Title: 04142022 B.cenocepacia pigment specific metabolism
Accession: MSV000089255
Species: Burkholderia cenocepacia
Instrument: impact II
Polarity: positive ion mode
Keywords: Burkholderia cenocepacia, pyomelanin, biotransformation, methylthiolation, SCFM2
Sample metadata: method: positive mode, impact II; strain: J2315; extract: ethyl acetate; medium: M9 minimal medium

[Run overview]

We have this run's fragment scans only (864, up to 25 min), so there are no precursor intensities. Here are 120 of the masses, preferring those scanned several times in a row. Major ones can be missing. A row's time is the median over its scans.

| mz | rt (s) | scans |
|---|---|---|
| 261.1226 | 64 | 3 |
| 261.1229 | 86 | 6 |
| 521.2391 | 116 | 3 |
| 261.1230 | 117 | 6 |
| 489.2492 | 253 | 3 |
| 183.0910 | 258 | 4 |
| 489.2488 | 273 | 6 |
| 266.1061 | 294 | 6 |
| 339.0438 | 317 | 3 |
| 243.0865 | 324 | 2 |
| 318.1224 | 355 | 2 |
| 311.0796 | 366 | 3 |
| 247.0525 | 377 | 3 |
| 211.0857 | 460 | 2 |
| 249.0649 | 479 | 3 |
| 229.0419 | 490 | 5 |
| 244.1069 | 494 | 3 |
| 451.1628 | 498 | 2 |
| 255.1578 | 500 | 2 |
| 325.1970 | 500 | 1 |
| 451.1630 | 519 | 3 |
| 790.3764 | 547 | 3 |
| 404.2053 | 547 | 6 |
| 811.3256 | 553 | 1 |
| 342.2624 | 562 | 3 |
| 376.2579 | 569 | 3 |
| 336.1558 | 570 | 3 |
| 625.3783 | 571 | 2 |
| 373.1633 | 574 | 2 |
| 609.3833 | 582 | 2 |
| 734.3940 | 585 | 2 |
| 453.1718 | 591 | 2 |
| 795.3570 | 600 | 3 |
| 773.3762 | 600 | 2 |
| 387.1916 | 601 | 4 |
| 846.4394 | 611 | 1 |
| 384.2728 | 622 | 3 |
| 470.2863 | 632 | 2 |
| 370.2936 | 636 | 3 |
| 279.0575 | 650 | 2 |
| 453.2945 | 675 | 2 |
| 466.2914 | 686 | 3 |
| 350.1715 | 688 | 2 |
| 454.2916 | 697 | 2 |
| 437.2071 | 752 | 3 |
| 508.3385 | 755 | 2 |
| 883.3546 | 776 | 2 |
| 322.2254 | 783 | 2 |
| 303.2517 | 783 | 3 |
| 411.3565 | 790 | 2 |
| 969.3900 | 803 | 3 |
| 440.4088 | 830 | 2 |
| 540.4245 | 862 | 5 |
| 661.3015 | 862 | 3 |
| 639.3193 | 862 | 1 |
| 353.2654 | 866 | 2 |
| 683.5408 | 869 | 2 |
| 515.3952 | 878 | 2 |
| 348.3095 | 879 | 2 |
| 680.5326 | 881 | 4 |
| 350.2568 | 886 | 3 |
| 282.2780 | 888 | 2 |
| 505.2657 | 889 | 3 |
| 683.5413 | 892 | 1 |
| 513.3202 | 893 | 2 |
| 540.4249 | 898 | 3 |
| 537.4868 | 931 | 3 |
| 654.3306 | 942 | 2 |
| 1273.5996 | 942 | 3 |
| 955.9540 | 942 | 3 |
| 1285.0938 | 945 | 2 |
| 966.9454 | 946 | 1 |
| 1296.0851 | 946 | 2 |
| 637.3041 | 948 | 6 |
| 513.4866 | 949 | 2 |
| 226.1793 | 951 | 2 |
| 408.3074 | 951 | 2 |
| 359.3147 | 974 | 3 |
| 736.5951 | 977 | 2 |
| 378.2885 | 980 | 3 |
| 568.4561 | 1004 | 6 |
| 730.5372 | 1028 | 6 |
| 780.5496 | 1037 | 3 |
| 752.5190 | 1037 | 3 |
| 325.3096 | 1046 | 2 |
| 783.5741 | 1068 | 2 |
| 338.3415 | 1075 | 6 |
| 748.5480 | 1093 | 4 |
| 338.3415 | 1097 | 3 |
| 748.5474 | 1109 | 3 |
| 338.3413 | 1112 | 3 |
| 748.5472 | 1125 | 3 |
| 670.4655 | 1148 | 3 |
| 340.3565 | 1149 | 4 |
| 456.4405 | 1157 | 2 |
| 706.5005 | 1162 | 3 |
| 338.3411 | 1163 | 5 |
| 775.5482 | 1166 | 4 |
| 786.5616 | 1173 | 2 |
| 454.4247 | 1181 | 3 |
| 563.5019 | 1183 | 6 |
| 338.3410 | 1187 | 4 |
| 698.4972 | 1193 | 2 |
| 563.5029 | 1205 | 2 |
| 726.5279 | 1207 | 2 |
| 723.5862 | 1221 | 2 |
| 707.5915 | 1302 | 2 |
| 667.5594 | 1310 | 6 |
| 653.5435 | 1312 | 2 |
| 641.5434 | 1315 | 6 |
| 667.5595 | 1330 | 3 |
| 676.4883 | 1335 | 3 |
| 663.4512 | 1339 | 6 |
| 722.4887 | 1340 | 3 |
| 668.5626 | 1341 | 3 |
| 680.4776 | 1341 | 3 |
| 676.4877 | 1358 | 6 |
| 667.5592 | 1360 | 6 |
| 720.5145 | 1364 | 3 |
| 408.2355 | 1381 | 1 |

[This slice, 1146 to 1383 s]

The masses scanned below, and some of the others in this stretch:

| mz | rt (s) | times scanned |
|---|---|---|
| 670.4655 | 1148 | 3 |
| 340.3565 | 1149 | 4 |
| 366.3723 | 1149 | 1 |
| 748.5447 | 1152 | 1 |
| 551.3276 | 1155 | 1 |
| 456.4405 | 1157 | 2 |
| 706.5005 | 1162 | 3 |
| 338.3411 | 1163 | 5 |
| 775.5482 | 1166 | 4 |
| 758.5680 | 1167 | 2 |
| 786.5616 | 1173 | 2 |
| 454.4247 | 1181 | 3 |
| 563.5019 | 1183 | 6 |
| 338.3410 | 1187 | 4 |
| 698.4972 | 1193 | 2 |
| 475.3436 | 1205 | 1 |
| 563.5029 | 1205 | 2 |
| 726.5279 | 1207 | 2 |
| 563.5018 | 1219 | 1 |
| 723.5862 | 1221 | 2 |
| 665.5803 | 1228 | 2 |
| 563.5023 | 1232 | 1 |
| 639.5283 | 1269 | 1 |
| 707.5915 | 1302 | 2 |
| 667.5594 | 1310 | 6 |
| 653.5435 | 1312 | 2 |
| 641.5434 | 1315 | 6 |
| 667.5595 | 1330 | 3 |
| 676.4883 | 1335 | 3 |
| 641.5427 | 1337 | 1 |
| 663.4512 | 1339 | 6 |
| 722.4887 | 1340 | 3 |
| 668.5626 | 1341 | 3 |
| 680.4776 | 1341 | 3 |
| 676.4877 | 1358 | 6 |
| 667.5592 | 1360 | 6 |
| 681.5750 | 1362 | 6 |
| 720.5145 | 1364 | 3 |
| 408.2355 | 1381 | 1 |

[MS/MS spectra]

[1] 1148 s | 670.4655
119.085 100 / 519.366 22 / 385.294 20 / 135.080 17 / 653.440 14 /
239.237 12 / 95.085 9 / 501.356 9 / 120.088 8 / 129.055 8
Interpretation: Tentative composition C40H64NO7+.
Peak formulas, by exact mass:
- m/z 95.085 C7H11+
- m/z 119.085 C9H11+
- m/z 129.055 C6H9O3+
- m/z 135.080 C9H11O+
- m/z 239.237 C16H31O+
- m/z 385.294 C22H41O5+
- m/z 501.356 C31H49O5+
- m/z 519.366 C31H51O6+
- m/z 653.440 C40H61O7+ (NH3 lost)
Structure candidates for C40H60O7 [M+NH4]+, most likely first:
- CCCCCCCCCCCCCCCC(=O)OCC(O)C1OC(c2ccc(C)c(C)c2)OC2COC(c3ccc(C)c(C)c3)OC21 (in silico), p=0.11
- CCCCCCCCCCCCCCCC(=O)OC(CO)C1OC(c2ccc(C)c(C)c2)OC2COC(c3ccc(C)c(C)c3)OC21 (in silico), p=0.03
- not listed, p=0.86

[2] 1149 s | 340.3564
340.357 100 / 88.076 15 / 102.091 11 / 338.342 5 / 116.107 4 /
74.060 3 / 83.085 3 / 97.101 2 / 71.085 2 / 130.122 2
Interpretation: [M+H]+ of C22H45NO; probably Docosanamide, CCCCCCCCCCCCCCCCCCCCCC(N)=O or a near isomer.
Peak formulas, by exact mass:
- m/z 71.085 C5H11+
- m/z 74.060 C3H8NO+
- m/z 83.085 C6H11+
- m/z 88.076 C4H10NO+
- m/z 97.101 C7H13+
- m/z 102.091 C5H12NO+
- m/z 116.107 C6H14NO+
- m/z 130.122 C7H16NO+
- m/z 340.357 precursor

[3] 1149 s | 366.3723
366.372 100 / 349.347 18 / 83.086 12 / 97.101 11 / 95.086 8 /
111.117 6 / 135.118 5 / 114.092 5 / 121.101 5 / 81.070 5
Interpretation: C24H48NO+; most likely C24H47NO as [M+H]+. No structure assigned.
Peak formulas, by exact mass:
- m/z 81.070 C6H9+
- m/z 83.086 C6H11+
- m/z 95.086 C7H11+
- m/z 97.101 C7H13+
- m/z 111.117 C8H15+
- m/z 114.092 C6H12NO+
- m/z 121.101 C9H13+
- m/z 135.118 C10H15+
- m/z 349.347 C24H45O+ (NH3 lost)
- m/z 366.372 precursor

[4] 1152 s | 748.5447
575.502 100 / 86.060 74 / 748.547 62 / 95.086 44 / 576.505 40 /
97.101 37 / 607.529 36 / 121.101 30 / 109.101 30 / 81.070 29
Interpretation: Tentatively the lipid PS O-34:1 (C40H78NO9P, [M+H]+). This scan alone may not settle the call.
Peak formulas, by exact mass:
- m/z 81.070 C6H9+
- m/z 86.060 C4H8NO+
- m/z 95.086 C7H11+
- m/z 97.101 C7H13+
- m/z 109.101 C8H13+
- m/z 121.101 C9H13+
- m/z 575.502 C37H67O4+
- m/z 607.529 C38H71O5+
- m/z 748.547 precursor

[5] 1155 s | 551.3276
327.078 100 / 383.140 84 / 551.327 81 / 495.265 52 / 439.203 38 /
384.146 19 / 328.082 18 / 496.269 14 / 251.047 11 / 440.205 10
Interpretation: Tentatively bis(2,4-ditert-butylphenyl) phenyl phosphate, CC(C)(C)c1ccc(OP(=O)(Oc2ccccc2)Oc2ccc(C(C)(C)C)cc2C(C)(C)C)c(C(C)(C)C)c1 (C34H47O4P, [M+H]+). Class: Organic phosphoric acids and derivatives.
Peak formulas, by exact mass:
- m/z 327.078 C18H16O4P+
- m/z 383.140 C22H24O4P+
- m/z 439.203 C26H32O4P+
- m/z 495.265 C30H40O4P+ (C4H8 lost)
- m/z 551.327 precursor
Structure candidates for C34H47O4P [M+H]+, most likely first:
- bis(2,4-ditert-butylphenyl) phenyl phosphate, CC(C)(C)c1ccc(OP(=O)(Oc2ccccc2)Oc2ccc(C(C)(C)C)cc2C(C)(C)C)c(C(C)(C)C)c1, p=0.68
- not listed, p=0.32

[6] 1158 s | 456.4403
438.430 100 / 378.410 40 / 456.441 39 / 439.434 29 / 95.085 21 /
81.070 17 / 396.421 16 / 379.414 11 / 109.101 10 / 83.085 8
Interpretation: Probably Cer 28:0;O2, C28H57NO3, as [M+H]+.
Peak formulas, by exact mass:
- m/z 81.070 C6H9+
- m/z 83.085 C6H11+
- m/z 95.085 C7H11+
- m/z 109.101 C8H13+
- m/z 378.410 C26H52N+ (C2H6O3 lost)
- m/z 396.421 C26H54NO+ (C2H4O2 lost)
- m/z 438.430 C28H56NO2+ (H2O lost)
- m/z 456.441 precursor

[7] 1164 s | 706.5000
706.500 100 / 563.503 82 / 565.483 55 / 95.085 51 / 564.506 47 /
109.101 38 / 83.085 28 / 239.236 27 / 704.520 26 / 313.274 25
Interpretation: Tentatively the lipid PE 32:1;O (C37H72NO9P, [M+H]+).
Peak formulas, by exact mass:
- m/z 83.085 C6H11+
- m/z 95.085 C7H11+
- m/z 109.101 C8H13+
- m/z 239.236 C16H31O+
- m/z 313.274 C19H37O3+
- m/z 563.503 C36H67O4+
- m/z 565.483 C35H65O5+
- m/z 706.500 precursor

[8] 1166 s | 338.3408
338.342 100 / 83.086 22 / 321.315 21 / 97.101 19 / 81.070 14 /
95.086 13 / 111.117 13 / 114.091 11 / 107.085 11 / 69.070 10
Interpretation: C22H44NO+; most likely C22H43NO as [M+H]+. No structure assigned. Class: Fatty Acyls.
Peak formulas, by exact mass:
- m/z 69.070 C5H9+
- m/z 81.070 C6H9+
- m/z 83.086 C6H11+
- m/z 95.086 C7H11+
- m/z 97.101 C7H13+
- m/z 107.085 C8H11+
- m/z 111.117 C8H15+
- m/z 114.091 C6H12NO+
- m/z 321.315 C22H41O+ (NH3 lost)
- m/z 338.342 precursor

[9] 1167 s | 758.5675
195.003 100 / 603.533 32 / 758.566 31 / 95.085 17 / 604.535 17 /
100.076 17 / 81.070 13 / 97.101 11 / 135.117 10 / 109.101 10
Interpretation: Tentative composition C42H81NO8P+. This scan alone may not settle the call.
Peak formulas, by exact mass:
- m/z 81.070 C6H9+
- m/z 95.085 C7H11+
- m/z 97.101 C7H13+
- m/z 100.076 C5H10NO+
- m/z 109.101 C8H13+
- m/z 135.117 C10H15+
- m/z 603.533 C39H71O4+
- m/z 758.566 precursor

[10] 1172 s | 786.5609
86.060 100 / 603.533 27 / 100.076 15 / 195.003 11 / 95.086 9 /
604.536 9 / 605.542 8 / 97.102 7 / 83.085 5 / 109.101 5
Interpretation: Tentatively CCCCCCCCC=CCCCCCCCC(=O)OCC(COP(=O)(O)OCCNC(C)=O)OC(=O)CCCCCCCC=CCCCCCCCC or a related isomer (C43H80NO9P, [M+H]+).
Peak formulas, by exact mass:
- m/z 83.085 C6H11+
- m/z 86.060 C4H8NO+
- m/z 95.086 C7H11+
- m/z 97.102 C7H13+
- m/z 100.076 C5H10NO+
- m/z 109.101 C8H13+
- m/z 603.533 C39H71O4+

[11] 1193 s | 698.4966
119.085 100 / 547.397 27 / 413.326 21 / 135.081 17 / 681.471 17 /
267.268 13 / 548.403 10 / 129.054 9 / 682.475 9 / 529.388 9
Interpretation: Tentative composition C42H68NO7+.
Peak formulas, by exact mass:
- m/z 119.085 C9H11+
- m/z 129.054 C6H9O3+
- m/z 135.081 C9H11O+
- m/z 267.268 C18H35O+
- m/z 413.326 C24H45O5+
- m/z 529.388 C33H53O5+
- m/z 547.397 C33H55O6+
- m/z 681.471 C42H65O7+ (NH3 lost)
Structure candidates for C42H64O7 [M+NH4]+, most likely first:
- CCCCCCCCCCCCCCCCCC(=O)OCC(O)C1OC(c2ccc(C)c(C)c2)OC2COC(c3ccc(C)c(C)c3)OC21, p=0.33
- not listed, p=0.67

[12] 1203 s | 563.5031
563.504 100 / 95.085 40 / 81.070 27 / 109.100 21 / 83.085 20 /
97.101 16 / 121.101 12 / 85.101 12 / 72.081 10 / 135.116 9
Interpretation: C36H67O4+; most likely C36H68O5 as [M+H-H2O]+. No structure assigned.
Peak formulas, by exact mass:
- m/z 81.070 C6H9+
- m/z 83.085 C6H11+
- m/z 85.101 C6H13+
- m/z 95.085 C7H11+
- m/z 97.101 C7H13+
- m/z 109.100 C8H13+
- m/z 121.101 C9H13+
- m/z 135.116 C10H15+
- m/z 563.504 precursor

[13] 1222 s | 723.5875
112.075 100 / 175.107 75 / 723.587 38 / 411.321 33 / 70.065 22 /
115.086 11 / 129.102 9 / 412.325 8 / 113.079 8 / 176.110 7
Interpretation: Tentative composition C42H79N2O7+.
Peak formulas, by exact mass:
- m/z 70.065 C4H8N+
- m/z 112.075 C6H10NO+
- m/z 115.086 C5H11N2O+
- m/z 129.102 C6H13N2O+
- m/z 175.107 C7H15N2O3+
- m/z 411.321 C23H43N2O4+
- m/z 723.587 precursor

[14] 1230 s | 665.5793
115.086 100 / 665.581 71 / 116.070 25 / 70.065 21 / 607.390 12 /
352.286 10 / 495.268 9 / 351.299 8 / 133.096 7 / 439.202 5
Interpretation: C40H77N2O5+; most likely C40H76N2O5 as [M+H]+. No structure assigned. Class: Carboxylic acids and derivatives.
Peak formulas, by exact mass:
- m/z 70.065 C4H8N+
- m/z 115.086 C5H11N2O+
- m/z 116.070 C5H10NO2+
- m/z 133.096 C5H13N2O2+
- m/z 351.299 C21H39N2O2+
- m/z 665.581 precursor
Structure candidates for C40H76N2O5 [M+H]+, most likely first:
- CCCCCCCCCC=CCCCCCCCC(=O)OC(CCCCCCCC)CCCCCCC(=O)NC(CCCN)C(=O)O, p=0.25
- CCCCCCC=CCCCCCCCC(=O)OC(CCCCCCCCCC)CCCCCCCC(=O)NC(CCCN)C(=O)O, p=0.05
- CCCCCCCCCC=CCCCCCCCC(=O)OC(CCCCCCC)CCCCCCCC(=O)NC(CCCN)C(=O)O (in silico), p=0.05
- CCCCCCCCCCCCCC(CC(=O)NC(CCCN)C(=O)O)OC(=O)CCCCCCCCCC1CC1CCCCCC, p=0.05
- not listed, p=0.60

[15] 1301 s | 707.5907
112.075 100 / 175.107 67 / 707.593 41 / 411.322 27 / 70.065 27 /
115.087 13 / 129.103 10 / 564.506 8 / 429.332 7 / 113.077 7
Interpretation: C42H79N2O6+; most likely C42H78N2O6 as [M+H]+. No structure assigned.
Peak formulas, by exact mass:
- m/z 70.065 C4H8N+
- m/z 112.075 C6H10NO+
- m/z 115.087 C5H11N2O+
- m/z 129.103 C6H13N2O+
- m/z 175.107 C7H15N2O3+
- m/z 411.322 C23H43N2O4+
- m/z 429.332 C23H45N2O5+
- m/z 707.593 precursor

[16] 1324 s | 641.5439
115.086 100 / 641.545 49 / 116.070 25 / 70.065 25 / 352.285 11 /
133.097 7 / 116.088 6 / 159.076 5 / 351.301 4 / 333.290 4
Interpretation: C37H73N2O6+; most likely C37H72N2O6 as [M+H]+. No structure assigned.
Peak formulas, by exact mass:
- m/z 70.065 C4H8N+
- m/z 115.086 C5H11N2O+
- m/z 116.070 C5H10NO2+
- m/z 133.097 C5H13N2O2+
- m/z 159.076 C6H11N2O3+
- m/z 352.285 C21H38NO3+
- m/z 641.545 precursor

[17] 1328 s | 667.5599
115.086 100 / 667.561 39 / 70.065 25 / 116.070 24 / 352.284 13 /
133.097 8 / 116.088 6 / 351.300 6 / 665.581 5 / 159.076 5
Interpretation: C39H75N2O6+; most likely C39H74N2O6 as [M+H]+. No structure assigned.
Peak formulas, by exact mass:
- m/z 70.065 C4H8N+
- m/z 115.086 C5H11N2O+
- m/z 116.070 C5H10NO2+
- m/z 133.097 C5H13N2O2+
- m/z 159.076 C6H11N2O3+
- m/z 351.300 C21H39N2O2+
- m/z 352.284 C21H38NO3+
- m/z 667.561 precursor
Structure candidates for C39H74N2O6 [M+H]+, most likely first:
- CCCCCCC=CCCCCCCCC(O)CC(=O)OC(CCCCCCCCCCCCC)CC(=O)NC(CCCN)C(=O)O (in silico), p=0.11
- not listed, p=0.89

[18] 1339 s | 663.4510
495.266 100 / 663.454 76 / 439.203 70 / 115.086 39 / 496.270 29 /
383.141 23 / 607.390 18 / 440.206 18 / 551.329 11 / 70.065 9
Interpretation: [M+H]+ of C42H63O4P, probably Tris(2,4-di-tert-butylphenyl)phosphate, CC(C)(C)c1ccc(OP(=O)(Oc2ccc(C(C)(C)C)cc2C(C)(C)C)Oc2ccc(C(C)(C)C)cc2C(C)(C)C)c(C(C)(C)C)c1.
Peak formulas, by exact mass:
- m/z 383.141 C22H24O4P+
- m/z 439.203 C26H32O4P+
- m/z 495.266 C30H40O4P+
- m/z 551.329 C34H48O4P+
- m/z 607.390 C38H56O4P+ (C4H8 lost)
- m/z 663.454 precursor
Structure candidates for C42H63O4P [M+H]+, most likely first:
- Tris(2,4-di-tert-butylphenyl)phosphate, CC(C)(C)c1ccc(OP(=O)(Oc2ccc(C(C)(C)C)cc2C(C)(C)C)Oc2ccc(C(C)(C)C)cc2C(C)(C)C)c(C(C)(C)C)c1, p=0.81
- not listed, p=0.19

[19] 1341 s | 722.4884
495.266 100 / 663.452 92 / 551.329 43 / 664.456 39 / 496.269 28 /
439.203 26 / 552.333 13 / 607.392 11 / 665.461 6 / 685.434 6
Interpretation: Tentative composition C44H69NO5P+.
Peak formulas, by exact mass:
- m/z 439.203 C26H32O4P+
- m/z 495.266 C30H40O4P+
- m/z 551.329 C34H48O4P+
- m/z 607.392 C38H56O4P+
- m/z 663.452 C42H64O4P+ (C2H5NO lost)

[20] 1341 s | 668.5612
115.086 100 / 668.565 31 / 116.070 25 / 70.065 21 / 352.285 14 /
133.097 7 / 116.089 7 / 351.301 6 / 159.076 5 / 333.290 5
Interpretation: C39H75N2O6+; most likely C39H74N2O6 as [M+H]+. No structure assigned. The selected precursor is its M+1 isotope peak.

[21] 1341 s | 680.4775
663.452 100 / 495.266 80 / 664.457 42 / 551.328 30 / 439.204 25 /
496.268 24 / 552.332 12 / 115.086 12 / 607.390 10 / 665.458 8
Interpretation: Elutes with scan 18, and the two masses fit one molecule, C42H63O4P, as [M+H]+ there and [M+NH4]+ here. [M+NH4]+ of C42H63O4P, probably Tris(2,4-di-tert-butylphenyl)phosphate, CC(C)(C)c1ccc(OP(=O)(Oc2ccc(C(C)(C)C)cc2C(C)(C)C)Oc2ccc(C(C)(C)C)cc2C(C)(C)C)c(C(C)(C)C)c1.
Peak formulas, by exact mass:
- m/z 439.204 C26H32O4P+
- m/z 495.266 C30H40O4P+
- m/z 551.328 C34H48O4P+
- m/z 607.390 C38H56O4P+ (C4H11N lost)
- m/z 663.452 C42H64O4P+ (NH3 lost)
Structure candidates for C42H63O4P [M+NH4]+, most likely first:
- Tris(2,4-di-tert-butylphenyl)phosphate, CC(C)(C)c1ccc(OP(=O)(Oc2ccc(C(C)(C)C)cc2C(C)(C)C)Oc2ccc(C(C)(C)C)cc2C(C)(C)C)c(C(C)(C)C)c1, p=0.78
- not listed, p=0.22

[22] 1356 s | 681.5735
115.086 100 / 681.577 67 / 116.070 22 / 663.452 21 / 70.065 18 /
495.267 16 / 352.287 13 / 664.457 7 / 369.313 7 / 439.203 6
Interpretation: C40H77N2O6+; most likely C40H76N2O6 as [M+H]+. No structure assigned.
Peak formulas, by exact mass:
- m/z 70.065 C4H8N+
- m/z 115.086 C5H11N2O+
- m/z 116.070 C5H10NO2+
- m/z 681.577 precursor
Structure candidates for C40H76N2O6 [M+H]+, most likely first:
- CCCCCCCCCCCCCC(CC(=O)NC(CCCN)C(=O)O)OC(=O)CC(O)CCCCCCCC1CC1CCCCCC, p=0.44
- CCCCCCCCCCCCCC(CC(=O)NC(CCCN)C(=O)O)OC(=O)C(O)CCCCCCCCC1CC1CCCCCC, p=0.25
- not listed, p=0.31

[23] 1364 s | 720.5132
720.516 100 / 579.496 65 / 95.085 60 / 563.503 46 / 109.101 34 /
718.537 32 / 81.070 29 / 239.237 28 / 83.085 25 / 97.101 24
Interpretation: Tentative composition C38H75NO9P+.
Peak formulas, by exact mass:
- m/z 81.070 C6H9+
- m/z 83.085 C6H11+
- m/z 95.085 C7H11+
- m/z 97.101 C7H13+
- m/z 109.101 C8H13+
- m/z 239.237 C16H31O+
- m/z 563.503 C36H67O4+
- m/z 579.496 C36H67O5+
- m/z 720.516 precursor

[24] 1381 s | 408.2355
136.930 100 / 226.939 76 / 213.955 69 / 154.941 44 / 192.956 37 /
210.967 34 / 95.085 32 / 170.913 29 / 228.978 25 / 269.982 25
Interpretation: No confident match or formula.

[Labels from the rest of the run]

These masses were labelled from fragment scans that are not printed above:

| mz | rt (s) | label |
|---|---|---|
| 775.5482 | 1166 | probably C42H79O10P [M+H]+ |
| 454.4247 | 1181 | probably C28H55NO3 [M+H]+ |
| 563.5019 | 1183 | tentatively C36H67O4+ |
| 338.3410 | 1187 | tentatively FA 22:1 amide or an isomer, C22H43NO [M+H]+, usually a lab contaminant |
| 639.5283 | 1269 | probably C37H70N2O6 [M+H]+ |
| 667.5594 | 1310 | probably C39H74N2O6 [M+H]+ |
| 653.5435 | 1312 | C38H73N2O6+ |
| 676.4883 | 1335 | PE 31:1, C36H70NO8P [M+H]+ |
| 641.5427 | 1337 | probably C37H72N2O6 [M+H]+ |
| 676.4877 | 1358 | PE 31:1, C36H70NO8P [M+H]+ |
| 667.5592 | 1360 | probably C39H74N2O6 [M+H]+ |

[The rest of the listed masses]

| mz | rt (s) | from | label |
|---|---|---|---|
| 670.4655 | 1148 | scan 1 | tentatively C40H64NO7+ |
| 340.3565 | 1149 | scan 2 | likely Docosanamide or an isomer, C22H45NO [M+H]+, usually a lab contaminant |
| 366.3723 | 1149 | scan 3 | probably C24H47NO [M+H]+ |
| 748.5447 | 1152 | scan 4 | tentatively PS O-34:1, C40H78NO9P [M+H]+ |
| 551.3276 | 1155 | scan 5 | tentatively bis(2,4-ditert-butylphenyl) phenyl phosphate, C34H47O4P [M+H]+, usually a lab contaminant |
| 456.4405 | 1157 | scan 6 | likely Cer 28:0;O2, C28H57NO3 [M+H]+ |
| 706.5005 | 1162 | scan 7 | tentatively PE 32:1;O, C37H72NO9P [M+H]+ |
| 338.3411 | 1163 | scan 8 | probably C22H43NO [M+H]+ |
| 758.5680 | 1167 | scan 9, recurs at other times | tentatively C42H81NO8P+ (perhaps background, or a peak's tail) |
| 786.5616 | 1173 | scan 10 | tentatively CCCCCCCCC=CCCCCCCCC(=O)OCC(COP(=O)(O)OCCNC(C)=O)OC(=O)CCCCCCCC=CCCCCCCCC or an isomer, C43H80NO9P [M+H]+ |
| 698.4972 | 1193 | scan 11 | tentatively C42H68NO7+ |
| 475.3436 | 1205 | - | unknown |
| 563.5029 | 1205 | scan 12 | probably C36H68O5 [M+H-H2O]+ |
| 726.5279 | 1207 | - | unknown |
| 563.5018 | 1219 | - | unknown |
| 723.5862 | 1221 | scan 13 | tentatively C42H79N2O7+ |
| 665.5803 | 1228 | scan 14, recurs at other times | probably C40H76N2O5 [M+H]+ (perhaps background, or a peak's tail) |
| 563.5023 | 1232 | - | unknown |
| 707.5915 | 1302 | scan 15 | probably C42H78N2O6 [M+H]+ |
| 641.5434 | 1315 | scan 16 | probably C37H72N2O6 [M+H]+ |
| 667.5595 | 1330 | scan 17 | probably C39H74N2O6 [M+H]+ |
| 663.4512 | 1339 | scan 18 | likely Tris(2,4-di-tert-butylphenyl)phosphate, C42H63O4P [M+H]+, usually a lab contaminant |
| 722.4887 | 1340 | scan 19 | tentatively C44H69NO5P+ |
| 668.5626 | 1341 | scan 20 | perhaps an isotope peak of C39H75N2O6+ |
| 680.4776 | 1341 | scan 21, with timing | probably [M+NH4]+ of the molecule that gives 663.4512 (likely Tris(2,4-di-tert-butylphenyl)phosphate), usually a lab contaminant |
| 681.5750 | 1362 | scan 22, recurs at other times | probably C40H76N2O6 [M+H]+ (perhaps background, or a peak's tail) |
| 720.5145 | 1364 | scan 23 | tentatively C38H75NO9P+ |
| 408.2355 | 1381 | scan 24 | unknown |

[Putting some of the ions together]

- At 1339 s, 2 masses probably come from one molecule, likely Tris(2,4-di-tert-butylphenyl)phosphate (C42H63O4P), usually a lab contaminant: 663.4512 [M+H]+ and 680.4776 [M+NH4]+.